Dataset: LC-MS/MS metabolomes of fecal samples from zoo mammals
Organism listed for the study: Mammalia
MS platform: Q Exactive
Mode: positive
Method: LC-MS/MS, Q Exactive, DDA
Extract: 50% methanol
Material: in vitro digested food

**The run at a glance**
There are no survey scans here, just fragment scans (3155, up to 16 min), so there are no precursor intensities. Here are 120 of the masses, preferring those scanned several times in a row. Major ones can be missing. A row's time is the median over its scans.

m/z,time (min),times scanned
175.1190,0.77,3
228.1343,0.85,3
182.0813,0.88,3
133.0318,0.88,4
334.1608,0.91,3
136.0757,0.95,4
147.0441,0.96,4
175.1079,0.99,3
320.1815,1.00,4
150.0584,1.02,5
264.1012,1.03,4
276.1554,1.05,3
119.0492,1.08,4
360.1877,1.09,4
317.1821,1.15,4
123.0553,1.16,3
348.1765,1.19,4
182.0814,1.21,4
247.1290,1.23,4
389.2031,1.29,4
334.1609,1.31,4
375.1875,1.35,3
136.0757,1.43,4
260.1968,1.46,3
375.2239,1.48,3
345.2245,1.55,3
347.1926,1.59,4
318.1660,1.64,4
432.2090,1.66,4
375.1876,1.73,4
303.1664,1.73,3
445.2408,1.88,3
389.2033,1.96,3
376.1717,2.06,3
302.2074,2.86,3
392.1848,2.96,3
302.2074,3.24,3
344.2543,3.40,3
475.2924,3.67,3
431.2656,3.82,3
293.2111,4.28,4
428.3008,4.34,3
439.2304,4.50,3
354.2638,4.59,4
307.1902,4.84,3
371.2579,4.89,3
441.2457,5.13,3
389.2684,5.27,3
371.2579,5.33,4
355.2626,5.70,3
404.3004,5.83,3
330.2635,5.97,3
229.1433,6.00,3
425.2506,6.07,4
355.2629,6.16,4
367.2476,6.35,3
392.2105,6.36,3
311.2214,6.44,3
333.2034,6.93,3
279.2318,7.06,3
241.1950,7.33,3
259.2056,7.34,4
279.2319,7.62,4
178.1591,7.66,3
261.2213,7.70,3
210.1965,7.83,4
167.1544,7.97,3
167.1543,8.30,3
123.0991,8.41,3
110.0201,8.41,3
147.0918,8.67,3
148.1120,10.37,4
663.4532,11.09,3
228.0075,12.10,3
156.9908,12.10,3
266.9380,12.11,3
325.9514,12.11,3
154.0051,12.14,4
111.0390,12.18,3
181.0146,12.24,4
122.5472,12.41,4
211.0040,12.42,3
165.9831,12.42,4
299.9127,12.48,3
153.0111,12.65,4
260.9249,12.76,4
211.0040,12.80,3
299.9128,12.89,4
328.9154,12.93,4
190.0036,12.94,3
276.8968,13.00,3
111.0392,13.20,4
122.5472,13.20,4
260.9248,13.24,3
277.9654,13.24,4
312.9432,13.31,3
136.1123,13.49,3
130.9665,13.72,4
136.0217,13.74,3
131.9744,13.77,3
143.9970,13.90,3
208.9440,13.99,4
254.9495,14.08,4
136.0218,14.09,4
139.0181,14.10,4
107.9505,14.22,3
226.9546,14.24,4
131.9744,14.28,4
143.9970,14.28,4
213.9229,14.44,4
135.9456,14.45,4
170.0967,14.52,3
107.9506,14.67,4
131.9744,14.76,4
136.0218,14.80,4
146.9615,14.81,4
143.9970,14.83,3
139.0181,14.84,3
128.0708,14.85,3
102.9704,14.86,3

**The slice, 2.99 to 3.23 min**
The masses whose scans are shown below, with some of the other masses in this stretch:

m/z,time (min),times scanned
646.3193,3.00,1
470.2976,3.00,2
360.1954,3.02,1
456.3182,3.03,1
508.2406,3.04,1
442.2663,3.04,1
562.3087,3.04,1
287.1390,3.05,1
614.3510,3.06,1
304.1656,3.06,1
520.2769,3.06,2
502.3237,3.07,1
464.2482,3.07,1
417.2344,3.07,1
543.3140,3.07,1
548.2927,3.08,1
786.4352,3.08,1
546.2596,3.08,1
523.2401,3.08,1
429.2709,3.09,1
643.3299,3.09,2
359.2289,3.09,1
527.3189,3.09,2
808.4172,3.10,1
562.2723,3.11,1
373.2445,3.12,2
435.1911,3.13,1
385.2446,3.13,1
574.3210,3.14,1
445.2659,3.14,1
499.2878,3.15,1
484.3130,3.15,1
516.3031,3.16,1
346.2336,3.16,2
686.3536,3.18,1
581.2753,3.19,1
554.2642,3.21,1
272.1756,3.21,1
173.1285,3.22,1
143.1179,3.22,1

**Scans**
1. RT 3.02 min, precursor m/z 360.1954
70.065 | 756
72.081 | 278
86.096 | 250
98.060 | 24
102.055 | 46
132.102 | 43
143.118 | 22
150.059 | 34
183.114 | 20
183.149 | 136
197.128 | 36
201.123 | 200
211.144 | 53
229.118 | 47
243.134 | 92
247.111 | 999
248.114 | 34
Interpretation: C16H30N3O4S+; most likely C16H29N3O4S as [M+H]+. No structure assigned. (p = 0.98).
Peak assignments:
70.065: C4H8N+
72.081: C4H10N+
86.096: C5H12N+
102.055: C4H8NO2+
132.102: C6H14NO2+
183.149: C10H19N2O+
201.123: C9H17N2O3+
211.144: C11H19N2O2+
229.118: C10H17N2O4+
243.134: C11H19N2O4+
247.111: C10H19N2O3S+

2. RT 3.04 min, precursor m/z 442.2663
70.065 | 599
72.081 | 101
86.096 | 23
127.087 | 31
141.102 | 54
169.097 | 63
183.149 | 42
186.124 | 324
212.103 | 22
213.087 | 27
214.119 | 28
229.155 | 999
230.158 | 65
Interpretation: C20H36N5O6+; most likely C20H35N5O6 as [M+H]+. No structure assigned. (p = 0.98).
Possible structures for C20H35N5O6 [M+H]+ (probability):
CCC(C)C(NC(=O)C1CCCN1C(=O)C(NC(=O)C(N)CC(N)=O)C(C)C)C(=O)O (in silico): 12%
CC(C)CC(NC(=O)C1CCCN1C(=O)C(NC(=O)C(N)CC(N)=O)C(C)C)C(=O)O (in silico): 6%
none of these: 82%
Peak assignments:
70.065: C4H8N+
72.081: C4H10N+
141.102: C7H13N2O+
169.097: C8H13N2O2+
183.149: C10H19N2O+
186.124: C8H16N3O2+
229.155: C11H21N2O3+

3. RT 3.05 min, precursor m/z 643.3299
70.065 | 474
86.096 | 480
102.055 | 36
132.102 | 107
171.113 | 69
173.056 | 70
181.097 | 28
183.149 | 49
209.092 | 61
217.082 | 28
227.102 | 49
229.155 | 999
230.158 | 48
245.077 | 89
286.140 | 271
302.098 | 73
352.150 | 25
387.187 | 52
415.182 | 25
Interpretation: C28H47N6O11+; most likely C28H46N6O11 as [M+H]+. No structure assigned. (p = 0.94).
Peak assignments:
70.065: C4H8N+
86.096: C5H12N+
132.102: C6H14NO2+
171.113: C8H15N2O2+
173.056: C6H9N2O4+
183.149: C10H19N2O+
209.092: C10H13N2O3+
227.102: C10H15N2O4+
229.155: C11H21N2O3+
245.077: C9H13N2O6+
286.140: C12H20N3O5+
302.098: C11H16N3O7+

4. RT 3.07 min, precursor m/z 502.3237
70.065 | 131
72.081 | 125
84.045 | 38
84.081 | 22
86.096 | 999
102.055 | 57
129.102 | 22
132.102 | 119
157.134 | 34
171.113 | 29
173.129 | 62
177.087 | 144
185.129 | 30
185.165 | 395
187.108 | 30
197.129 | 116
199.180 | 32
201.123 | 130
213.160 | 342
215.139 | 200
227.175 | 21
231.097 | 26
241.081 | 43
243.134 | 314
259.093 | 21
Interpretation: Composition C23H44N5O7+; not identified further. (p = 0.97).
Peak assignments:
70.065: C4H8N+
72.081: C4H10N+
86.096: C5H12N+
102.055: C4H8NO2+
132.102: C6H14NO2+
173.129: C8H17N2O2+
177.087: C6H13N2O4+
185.165: C10H21N2O+
197.129: C10H17N2O2+
201.123: C9H17N2O3+
213.160: C11H21N2O2+
215.139: C10H19N2O3+
243.134: C11H19N2O4+

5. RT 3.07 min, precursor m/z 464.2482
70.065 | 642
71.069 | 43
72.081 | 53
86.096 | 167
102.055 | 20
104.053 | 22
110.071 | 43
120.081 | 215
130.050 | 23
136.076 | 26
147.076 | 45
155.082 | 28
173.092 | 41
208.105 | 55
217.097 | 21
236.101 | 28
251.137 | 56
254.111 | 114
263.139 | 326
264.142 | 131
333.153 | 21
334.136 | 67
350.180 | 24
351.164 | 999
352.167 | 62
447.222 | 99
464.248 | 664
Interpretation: Elutes with scan 2, and the two masses fit one molecule, C20H35N5O6, as [M+H]+ there and [M+Na]+ here. So this ion is probably C20H35N5NaO6+.
Peak assignments:
70.065: C4H8N+
72.081: C4H10N+
86.096: C5H12N+
110.071: C5H8N3+
120.081: C8H10N+
147.076: C5H11N2O3+
173.092: C7H13N2O3+
208.105: C8H15N3NaO2+
251.137: C11H20N2NaO3+
254.111: C9H17N3NaO4+
263.139: C14H19N2O3+
334.136: C14H21N3NaO5+
351.164: C14H24N4NaO5+
447.222: C20H32N4NaO6+
464.248: C20H35N5NaO6+ precursor

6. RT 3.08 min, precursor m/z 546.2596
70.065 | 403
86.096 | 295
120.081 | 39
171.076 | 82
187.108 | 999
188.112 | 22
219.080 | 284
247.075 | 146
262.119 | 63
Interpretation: Small ions: 171.076 C7H11N2O3+, 86.096 C5H12N+, 70.065 C4H8N+. Commonly read as 86.096 (leucine or isoleucine immonium), 70.065 (proline immonium), though other structures fit. Candidate ion formulas, none certain: C31H36N3O6+ 0.43. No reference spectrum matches.

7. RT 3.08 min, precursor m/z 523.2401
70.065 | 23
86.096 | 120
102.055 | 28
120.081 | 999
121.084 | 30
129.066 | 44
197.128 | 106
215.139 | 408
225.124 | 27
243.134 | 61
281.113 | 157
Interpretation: Composition C24H35N4O9+; not identified further. (p = 1.00).
Peak assignments:
86.096: C5H12N+
120.081: C8H10N+
129.066: C5H9N2O2+
197.128: C10H17N2O2+
215.139: C10H19N2O3+
243.134: C11H19N2O4+
281.113: C13H17N2O5+

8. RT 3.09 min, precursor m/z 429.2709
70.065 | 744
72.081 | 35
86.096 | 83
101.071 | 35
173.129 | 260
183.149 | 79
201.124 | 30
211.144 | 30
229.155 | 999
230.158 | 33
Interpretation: C20H37N4O6+; most likely C20H36N4O6 as [M+H]+. No structure assigned. (p = 0.98).
Possible structures for C20H36N4O6 [M+H]+ (probability):
CCC(C)C(NC(=O)C1CCCN1C(=O)C(NC(=O)C(N)C(C)O)C(C)C)C(=O)O (in silico): 9%
CC(C)CC(NC(=O)C1CCCN1C(=O)C(NC(=O)C(N)C(C)O)C(C)C)C(=O)O (in silico): 3%
none of these: 88%
Peak assignments:
70.065: C4H8N+
86.096: C5H12N+
173.129: C8H17N2O2+
183.149: C10H19N2O+
229.155: C11H21N2O3+

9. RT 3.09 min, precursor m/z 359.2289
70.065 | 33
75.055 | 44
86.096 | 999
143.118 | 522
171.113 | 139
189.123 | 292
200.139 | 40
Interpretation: C16H31N4O5+; most likely C16H30N4O5 as [M+H]+. No structure assigned. (p = 0.98). Class: Polypeptides.
Peak assignments:
75.055: C2H7N2O+
86.096: C5H12N+
143.118: C7H15N2O+
171.113: C8H15N2O2+
189.123: C8H17N2O3+
200.139: C9H18N3O2+

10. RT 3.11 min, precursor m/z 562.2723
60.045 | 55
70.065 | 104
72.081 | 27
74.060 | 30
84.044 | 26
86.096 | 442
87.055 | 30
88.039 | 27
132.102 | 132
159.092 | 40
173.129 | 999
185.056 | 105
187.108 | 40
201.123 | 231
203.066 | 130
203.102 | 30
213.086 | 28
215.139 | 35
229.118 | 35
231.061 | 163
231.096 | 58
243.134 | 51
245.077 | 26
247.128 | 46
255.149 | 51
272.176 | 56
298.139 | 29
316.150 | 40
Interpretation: C23H40N5O11+; most likely C23H39N5O11 as [M+H]+. No structure assigned. (p = 0.98).
Peak assignments:
60.045: C2H6NO+
70.065: C4H8N+
86.096: C5H12N+
132.102: C6H14NO2+
173.129: C8H17N2O2+
185.056: C7H9N2O4+
201.123: C9H17N2O3+
203.066: C7H11N2O5+
231.061: C8H11N2O6+
243.134: C11H19N2O4+
247.128: C10H19N2O5+
255.149: C16H19N2O+
272.176: C16H22N3O+
316.150: C13H22N3O6+

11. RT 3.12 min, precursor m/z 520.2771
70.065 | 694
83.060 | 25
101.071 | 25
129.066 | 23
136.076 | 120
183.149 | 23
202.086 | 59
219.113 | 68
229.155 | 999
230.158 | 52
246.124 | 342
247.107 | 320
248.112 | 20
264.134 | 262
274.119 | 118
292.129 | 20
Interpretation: Composition C25H38N5O7+; not identified further. (p = 1.00).
Peak assignments:
70.065: C4H8N+
136.076: C8H10NO+
202.086: C12H12NO2+
219.113: C12H15N2O2+
229.155: C11H21N2O3+
246.124: C13H16N3O2+
247.107: C13H15N2O3+
264.134: C13H18N3O3+
274.119: C14H16N3O3+

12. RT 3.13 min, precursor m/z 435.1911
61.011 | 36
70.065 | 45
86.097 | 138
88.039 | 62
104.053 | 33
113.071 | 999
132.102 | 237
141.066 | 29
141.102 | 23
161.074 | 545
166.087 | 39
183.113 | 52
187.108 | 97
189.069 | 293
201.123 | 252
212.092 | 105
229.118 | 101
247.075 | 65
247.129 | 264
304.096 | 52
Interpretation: C17H31N4O7S+; most likely C17H30N4O7S as [M+H]+. No structure assigned. (p = 1.00). Class: Polypeptides.
Possible structures for C17H30N4O7S [M+H]+ (probability):
CSCCC(NC(=O)CN)C(=O)NC(CC(=O)O)C(=O)NC(CC(C)C)C(=O)O (in silico): 13%
CCC(C)C(NC(=O)C(CC(=O)O)NC(=O)C(CCSC)NC(=O)CN)C(=O)O (in silico): 3%
none of these: 84%
Peak assignments:
70.065: C4H8N+
86.097: C5H12N+
88.039: C3H6NO2+
113.071: C5H9N2O+
132.102: C6H14NO2+
161.074: C6H13N2OS+
183.113: C9H15N2O2+
187.108: C8H15N2O3+
201.123: C9H17N2O3+
212.092: C10H14NO4+
229.118: C10H17N2O4+
247.075: C9H15N2O4S+
247.129: C10H19N2O5+
304.096: C11H18N3O5S+

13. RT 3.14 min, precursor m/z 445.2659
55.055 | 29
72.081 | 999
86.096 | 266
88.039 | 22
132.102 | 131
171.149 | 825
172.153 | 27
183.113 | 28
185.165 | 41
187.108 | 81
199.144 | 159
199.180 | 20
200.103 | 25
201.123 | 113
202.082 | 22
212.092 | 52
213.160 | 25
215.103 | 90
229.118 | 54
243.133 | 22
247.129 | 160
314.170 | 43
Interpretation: C20H37N4O7+; most likely C20H36N4O7 as [M+H]+. No structure assigned. (p = 0.98).
Possible structures for C20H36N4O7 [M+H]+ (probability):
CCC(C)C(NC(=O)C(CC(=O)O)NC(=O)C(NC(=O)C(N)C(C)C)C(C)C)C(=O)O (in silico): 9%
CCC(C)C(NC(=O)C(NC(=O)C(N)C(C)C)C(C)C)C(=O)NC(CC(=O)O)C(=O)O: 6%
CC(C)CC(NC(=O)C(CC(=O)O)NC(=O)C(NC(=O)C(N)C(C)C)C(C)C)C(=O)O (in silico): 5%
none of these: 80%
Peak assignments:
72.081: C4H10N+
86.096: C5H12N+
132.102: C6H14NO2+
171.149: C9H19N2O+
185.165: C10H21N2O+
187.108: C8H15N2O3+
199.144: C10H19N2O2+
201.123: C9H17N2O3+
212.092: C10H14NO4+
215.103: C9H15N2O4+
229.118: C10H17N2O4+
247.129: C10H19N2O5+
314.170: C14H24N3O5+

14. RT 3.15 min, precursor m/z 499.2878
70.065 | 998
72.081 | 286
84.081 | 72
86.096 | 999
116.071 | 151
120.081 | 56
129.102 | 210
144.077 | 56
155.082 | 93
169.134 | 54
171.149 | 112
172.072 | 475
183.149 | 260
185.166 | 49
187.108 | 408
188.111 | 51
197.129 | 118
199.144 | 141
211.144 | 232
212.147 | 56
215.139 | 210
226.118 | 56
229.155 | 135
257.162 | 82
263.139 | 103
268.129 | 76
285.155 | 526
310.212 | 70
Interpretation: C22H39N6O7+; most likely C22H38N6O7 as [M+H]+. No structure assigned. (p = 0.98). Class: Carboxylic acids and derivatives.
Peak assignments:
70.065: C4H8N+
72.081: C4H10N+
84.081: C5H10N+
86.096: C5H12N+
116.071: C5H10NO2+
120.081: C8H10N+
129.102: C6H13N2O+
144.077: C5H10N3O2+
155.082: C7H11N2O2+
169.134: C9H17N2O+
171.149: C9H19N2O+
172.072: C6H10N3O3+
183.149: C10H19N2O+
185.166: C10H21N2O+
187.108: C8H15N2O3+
197.129: C10H17N2O2+
199.144: C10H19N2O2+
211.144: C11H19N2O2+
215.139: C10H19N2O3+
226.118: C10H16N3O3+
229.155: C11H21N2O3+
263.139: C14H19N2O3+
268.129: C12H18N3O4+
285.155: C12H21N4O4+
310.212: C16H28N3O3+

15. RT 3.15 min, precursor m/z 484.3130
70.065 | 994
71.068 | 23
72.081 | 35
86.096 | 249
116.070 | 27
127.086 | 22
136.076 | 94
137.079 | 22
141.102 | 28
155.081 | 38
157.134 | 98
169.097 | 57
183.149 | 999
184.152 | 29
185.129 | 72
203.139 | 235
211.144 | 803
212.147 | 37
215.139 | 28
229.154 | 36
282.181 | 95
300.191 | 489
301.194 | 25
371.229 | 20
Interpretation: C23H42N5O6+; most likely C23H41N5O6 as [M+H]+. No structure assigned. (p = 0.92).
Possible structures for C23H41N5O6 [M+H]+ (probability):
CCC(C)C(N)C(=O)N1CCCC1C(=O)NC(C)C(=O)NC(C(=O)NC(C)C(=O)O)C(C)CC (in silico): 9%
CCC(C)C(NC(=O)C(C)NC(=O)C1CCCN1C(=O)C(N)CC(C)C)C(=O)NC(C)C(=O)O (in silico): 3%
none of these: 88%
Peak assignments:
70.065: C4H8N+
86.096: C5H12N+
136.076: C8H10NO+
157.134: C8H17N2O+
169.097: C8H13N2O2+
183.149: C10H19N2O+
185.129: C9H17N2O2+
203.139: C9H19N2O3+
211.144: C11H19N2O2+
282.181: C14H24N3O3+
300.191: C14H26N3O4+

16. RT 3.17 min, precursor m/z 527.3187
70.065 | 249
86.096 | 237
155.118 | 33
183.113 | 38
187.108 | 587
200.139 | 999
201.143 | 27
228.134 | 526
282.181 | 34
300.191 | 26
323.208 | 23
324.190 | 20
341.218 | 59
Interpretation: C24H43N6O7+; most likely C24H42N6O7 as [M+H]+. No structure assigned. (p = 0.96).
Peak assignments:
70.065: C4H8N+
86.096: C5H12N+
187.108: C8H15N2O3+
200.139: C9H18N3O2+
228.134: C10H18N3O3+
341.218: C16H29N4O4+

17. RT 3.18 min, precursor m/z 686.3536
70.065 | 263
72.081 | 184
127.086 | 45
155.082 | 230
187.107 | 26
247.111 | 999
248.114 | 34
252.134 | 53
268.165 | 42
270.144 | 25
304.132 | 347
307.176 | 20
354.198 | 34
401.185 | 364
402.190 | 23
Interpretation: Small ions: 155.082 C7H11N2O2+, 72.081 C4H10N+, 70.065 C4H8N+. Commonly read as 70.065 (proline immonium), though other structures fit. Formula: undetermined. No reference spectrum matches.

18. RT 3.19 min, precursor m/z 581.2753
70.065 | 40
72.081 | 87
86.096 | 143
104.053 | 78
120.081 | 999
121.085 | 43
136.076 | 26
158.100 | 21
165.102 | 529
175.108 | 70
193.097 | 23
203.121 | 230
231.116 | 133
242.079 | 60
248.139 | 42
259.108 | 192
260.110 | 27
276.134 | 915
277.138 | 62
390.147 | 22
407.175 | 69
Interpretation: Best ion formula, uncertain: C26H41N6O7S+. (p = 0.55).
Peak assignments:
72.081: C4H10N+
86.096: C5H12N+
104.053: C4H10NS+
120.081: C8H10N+
165.102: C9H13N2O+
175.108: C7H15N2O3+
203.121: C9H19N2OS+
231.116: C10H19N2O2S+
248.139: C13H18N3O2+
276.134: C14H18N3O3+
407.175: C19H27N4O4S+

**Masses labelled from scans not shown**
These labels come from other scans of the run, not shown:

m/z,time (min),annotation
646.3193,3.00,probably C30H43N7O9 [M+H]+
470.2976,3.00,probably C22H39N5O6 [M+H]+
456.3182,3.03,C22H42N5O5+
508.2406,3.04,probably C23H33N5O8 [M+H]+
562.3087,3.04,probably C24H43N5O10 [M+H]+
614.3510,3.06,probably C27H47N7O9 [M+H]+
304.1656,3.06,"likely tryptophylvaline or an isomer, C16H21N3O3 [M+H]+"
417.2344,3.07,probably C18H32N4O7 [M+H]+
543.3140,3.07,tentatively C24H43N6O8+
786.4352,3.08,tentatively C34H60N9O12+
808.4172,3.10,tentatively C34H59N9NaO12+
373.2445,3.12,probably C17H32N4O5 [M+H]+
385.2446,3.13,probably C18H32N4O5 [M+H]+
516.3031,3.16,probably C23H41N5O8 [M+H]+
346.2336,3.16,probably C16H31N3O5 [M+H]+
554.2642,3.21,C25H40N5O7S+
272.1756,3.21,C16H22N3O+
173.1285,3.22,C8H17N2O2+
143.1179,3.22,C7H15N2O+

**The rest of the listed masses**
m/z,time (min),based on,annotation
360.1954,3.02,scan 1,probably C16H29N3O4S [M+H]+
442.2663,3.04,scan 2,probably C20H35N5O6 [M+H]+
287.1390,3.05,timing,probably [M+H-NH3]+ of the molecule that gives 304.1656 (likely tryptophylvaline or an isomer)
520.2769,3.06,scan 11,C25H38N5O7+
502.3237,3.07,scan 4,C23H44N5O7+
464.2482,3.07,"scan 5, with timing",probably [M+Na]+ of the molecule that gives 442.2663 (C20H35N5O6)
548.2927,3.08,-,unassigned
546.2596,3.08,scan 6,unassigned
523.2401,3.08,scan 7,C24H35N4O9+
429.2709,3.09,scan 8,probably C20H36N4O6 [M+H]+
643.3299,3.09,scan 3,probably C28H46N6O11 [M+H]+
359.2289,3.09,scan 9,probably C16H30N4O5 [M+H]+
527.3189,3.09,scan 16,probably C24H42N6O7 [M+H]+
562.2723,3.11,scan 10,probably C23H39N5O11 [M+H]+
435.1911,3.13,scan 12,probably C17H30N4O7S [M+H]+
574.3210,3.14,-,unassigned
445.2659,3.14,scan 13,probably C20H36N4O7 [M+H]+
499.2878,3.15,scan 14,probably C22H38N6O7 [M+H]+
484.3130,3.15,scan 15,probably C23H41N5O6 [M+H]+
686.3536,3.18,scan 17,unassigned
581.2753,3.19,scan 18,tentatively C26H41N6O7S+

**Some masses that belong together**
- At 3.04 min, 2 masses probably come from one molecule, C20H35N5O6: 442.2663 [M+H]+ and 464.2482 [M+Na]+.
- At 3.06 min, 2 masses probably come from one molecule, likely tryptophylvaline or an isomer (C16H21N3O3): 304.1656 [M+H]+ and 287.1390 [M+H-NH3]+.